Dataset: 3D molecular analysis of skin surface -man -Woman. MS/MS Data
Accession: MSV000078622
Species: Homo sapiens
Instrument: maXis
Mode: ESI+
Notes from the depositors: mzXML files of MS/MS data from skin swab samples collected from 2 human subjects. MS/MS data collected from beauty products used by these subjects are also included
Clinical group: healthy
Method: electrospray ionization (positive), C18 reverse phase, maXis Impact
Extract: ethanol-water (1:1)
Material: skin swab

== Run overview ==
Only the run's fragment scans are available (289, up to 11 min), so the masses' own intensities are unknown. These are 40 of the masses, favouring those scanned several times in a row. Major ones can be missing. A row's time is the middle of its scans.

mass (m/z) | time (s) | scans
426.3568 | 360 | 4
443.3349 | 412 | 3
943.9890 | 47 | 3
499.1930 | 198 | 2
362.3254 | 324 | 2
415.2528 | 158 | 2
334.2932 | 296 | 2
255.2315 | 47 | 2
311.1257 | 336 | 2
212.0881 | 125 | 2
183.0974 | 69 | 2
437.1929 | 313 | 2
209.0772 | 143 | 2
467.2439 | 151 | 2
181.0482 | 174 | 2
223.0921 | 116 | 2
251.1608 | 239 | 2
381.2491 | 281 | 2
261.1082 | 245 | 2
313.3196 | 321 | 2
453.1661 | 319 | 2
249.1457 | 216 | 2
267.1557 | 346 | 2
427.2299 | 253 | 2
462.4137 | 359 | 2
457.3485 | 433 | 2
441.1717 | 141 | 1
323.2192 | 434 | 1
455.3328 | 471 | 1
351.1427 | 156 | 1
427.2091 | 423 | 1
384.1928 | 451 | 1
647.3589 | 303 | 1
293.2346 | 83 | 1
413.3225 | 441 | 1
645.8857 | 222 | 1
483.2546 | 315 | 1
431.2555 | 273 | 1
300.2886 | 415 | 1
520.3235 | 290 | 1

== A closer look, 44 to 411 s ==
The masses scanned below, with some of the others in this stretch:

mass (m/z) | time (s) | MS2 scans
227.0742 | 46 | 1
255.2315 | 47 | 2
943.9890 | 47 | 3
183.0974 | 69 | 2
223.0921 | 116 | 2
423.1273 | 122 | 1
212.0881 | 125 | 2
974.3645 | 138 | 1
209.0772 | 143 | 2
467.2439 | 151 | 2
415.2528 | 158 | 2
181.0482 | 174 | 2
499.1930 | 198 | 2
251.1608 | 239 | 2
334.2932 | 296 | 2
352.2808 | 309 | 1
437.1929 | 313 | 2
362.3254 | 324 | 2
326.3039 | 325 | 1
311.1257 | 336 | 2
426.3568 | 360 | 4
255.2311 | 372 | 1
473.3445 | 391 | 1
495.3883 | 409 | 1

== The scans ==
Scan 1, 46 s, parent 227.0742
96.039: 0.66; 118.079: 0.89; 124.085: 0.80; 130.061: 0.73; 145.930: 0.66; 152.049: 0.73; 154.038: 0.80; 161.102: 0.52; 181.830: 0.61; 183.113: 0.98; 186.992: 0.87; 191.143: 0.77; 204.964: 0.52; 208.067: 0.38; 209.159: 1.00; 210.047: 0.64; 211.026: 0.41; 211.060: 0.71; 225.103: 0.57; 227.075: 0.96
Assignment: Ion formula probably C6H12N4NaO4+. Another ion of the same compound would help confirm this. Some main peaks are unassigned, so the spectrum may be mixed.

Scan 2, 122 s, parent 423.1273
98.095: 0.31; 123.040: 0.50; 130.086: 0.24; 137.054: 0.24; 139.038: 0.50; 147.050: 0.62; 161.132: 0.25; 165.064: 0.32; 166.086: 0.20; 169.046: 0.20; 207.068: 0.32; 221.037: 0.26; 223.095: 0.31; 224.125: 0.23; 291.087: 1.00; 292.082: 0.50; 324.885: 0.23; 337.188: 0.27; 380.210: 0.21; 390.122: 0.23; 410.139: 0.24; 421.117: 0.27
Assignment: Ion formula probably C20H23O10+. This scan alone may not settle the call. Some main peaks are unassigned, so the spectrum may be mixed.

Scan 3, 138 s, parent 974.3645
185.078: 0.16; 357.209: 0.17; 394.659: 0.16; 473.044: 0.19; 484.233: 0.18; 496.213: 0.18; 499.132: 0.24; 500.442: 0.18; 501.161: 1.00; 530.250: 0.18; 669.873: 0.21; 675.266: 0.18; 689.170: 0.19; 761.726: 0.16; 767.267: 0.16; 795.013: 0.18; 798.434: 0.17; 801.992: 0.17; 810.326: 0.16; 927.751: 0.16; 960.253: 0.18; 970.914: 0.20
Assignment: Ion formula probably C40H64NO26+. Another ion of the same compound would help confirm this.
Assigned peaks:
  484.233 = C27H34NO7+
  675.266 = C27H47O19+
  689.170 = C25H37O22+

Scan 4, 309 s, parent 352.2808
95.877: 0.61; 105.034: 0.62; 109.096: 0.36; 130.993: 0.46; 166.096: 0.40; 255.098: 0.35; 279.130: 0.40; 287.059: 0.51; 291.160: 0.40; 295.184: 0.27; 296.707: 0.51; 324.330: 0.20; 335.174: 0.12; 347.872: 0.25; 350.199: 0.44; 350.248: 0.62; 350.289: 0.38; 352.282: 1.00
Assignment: Ion formula probably C19H39NNaO3+. Another ion of the same compound would help confirm this. Some main peaks are unassigned, so the spectrum may be mixed.

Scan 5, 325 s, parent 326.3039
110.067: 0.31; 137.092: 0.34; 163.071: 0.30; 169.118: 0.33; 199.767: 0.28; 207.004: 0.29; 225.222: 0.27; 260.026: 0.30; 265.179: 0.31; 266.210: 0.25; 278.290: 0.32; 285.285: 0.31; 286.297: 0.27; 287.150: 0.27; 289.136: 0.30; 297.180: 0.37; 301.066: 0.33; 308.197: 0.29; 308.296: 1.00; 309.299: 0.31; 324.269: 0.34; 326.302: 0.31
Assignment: Ion formula probably C20H40NO2+. Some main peaks are unassigned, so the spectrum may be mixed.

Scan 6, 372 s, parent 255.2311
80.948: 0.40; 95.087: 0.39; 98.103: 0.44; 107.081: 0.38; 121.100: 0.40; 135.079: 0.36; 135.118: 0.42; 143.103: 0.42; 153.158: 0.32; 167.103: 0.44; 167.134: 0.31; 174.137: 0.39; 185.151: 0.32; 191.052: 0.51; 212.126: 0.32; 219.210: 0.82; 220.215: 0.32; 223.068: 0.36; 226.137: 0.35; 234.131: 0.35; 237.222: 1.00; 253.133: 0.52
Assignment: Composition C16H31O2+; not identified further. Some main peaks are unassigned, so the spectrum may be mixed.

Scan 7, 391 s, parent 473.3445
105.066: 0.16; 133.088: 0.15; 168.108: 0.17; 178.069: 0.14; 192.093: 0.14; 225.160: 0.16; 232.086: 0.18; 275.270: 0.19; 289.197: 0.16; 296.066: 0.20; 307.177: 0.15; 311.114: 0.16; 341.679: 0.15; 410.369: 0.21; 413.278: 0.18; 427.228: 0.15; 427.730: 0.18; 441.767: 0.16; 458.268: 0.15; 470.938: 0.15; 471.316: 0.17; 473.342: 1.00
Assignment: Ion formula probably C24H50NaO7+. Another ion of the same compound would help confirm this. Some main peaks are unassigned, so the spectrum may be mixed.

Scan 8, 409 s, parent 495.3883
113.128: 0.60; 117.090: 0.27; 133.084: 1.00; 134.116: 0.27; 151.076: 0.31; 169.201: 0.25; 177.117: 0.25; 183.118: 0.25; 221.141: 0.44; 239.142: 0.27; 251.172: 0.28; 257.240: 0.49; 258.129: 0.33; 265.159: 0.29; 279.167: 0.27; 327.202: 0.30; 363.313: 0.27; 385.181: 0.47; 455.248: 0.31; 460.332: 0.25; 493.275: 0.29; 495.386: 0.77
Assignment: Ion formula probably C26H55O8+. Some main peaks are unassigned, so the spectrum may be mixed.

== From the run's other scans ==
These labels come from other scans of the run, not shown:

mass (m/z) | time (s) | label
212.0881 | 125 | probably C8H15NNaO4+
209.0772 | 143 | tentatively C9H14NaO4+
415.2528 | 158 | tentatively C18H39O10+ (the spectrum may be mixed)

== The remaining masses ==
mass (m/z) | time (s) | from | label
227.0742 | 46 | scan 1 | tentatively C6H12N4NaO4+ (the spectrum may be mixed)
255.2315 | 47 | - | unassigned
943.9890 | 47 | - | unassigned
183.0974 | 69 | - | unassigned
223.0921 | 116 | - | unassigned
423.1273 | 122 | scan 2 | tentatively C20H23O10+ (the spectrum may be mixed)
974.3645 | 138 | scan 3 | tentatively C40H64NO26+
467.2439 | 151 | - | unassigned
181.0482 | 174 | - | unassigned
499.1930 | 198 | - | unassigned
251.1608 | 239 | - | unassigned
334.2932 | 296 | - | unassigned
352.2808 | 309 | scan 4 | tentatively C19H39NNaO3+ (the spectrum may be mixed)
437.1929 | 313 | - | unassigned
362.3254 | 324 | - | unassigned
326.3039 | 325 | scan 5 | tentatively C20H40NO2+ (the spectrum may be mixed)
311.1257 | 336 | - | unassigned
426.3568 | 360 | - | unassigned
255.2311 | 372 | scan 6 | probably C16H31O2+ (the spectrum may be mixed)
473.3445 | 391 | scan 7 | tentatively C24H50NaO7+ (the spectrum may be mixed)
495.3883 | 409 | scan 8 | tentatively C26H55O8+ (the spectrum may be mixed)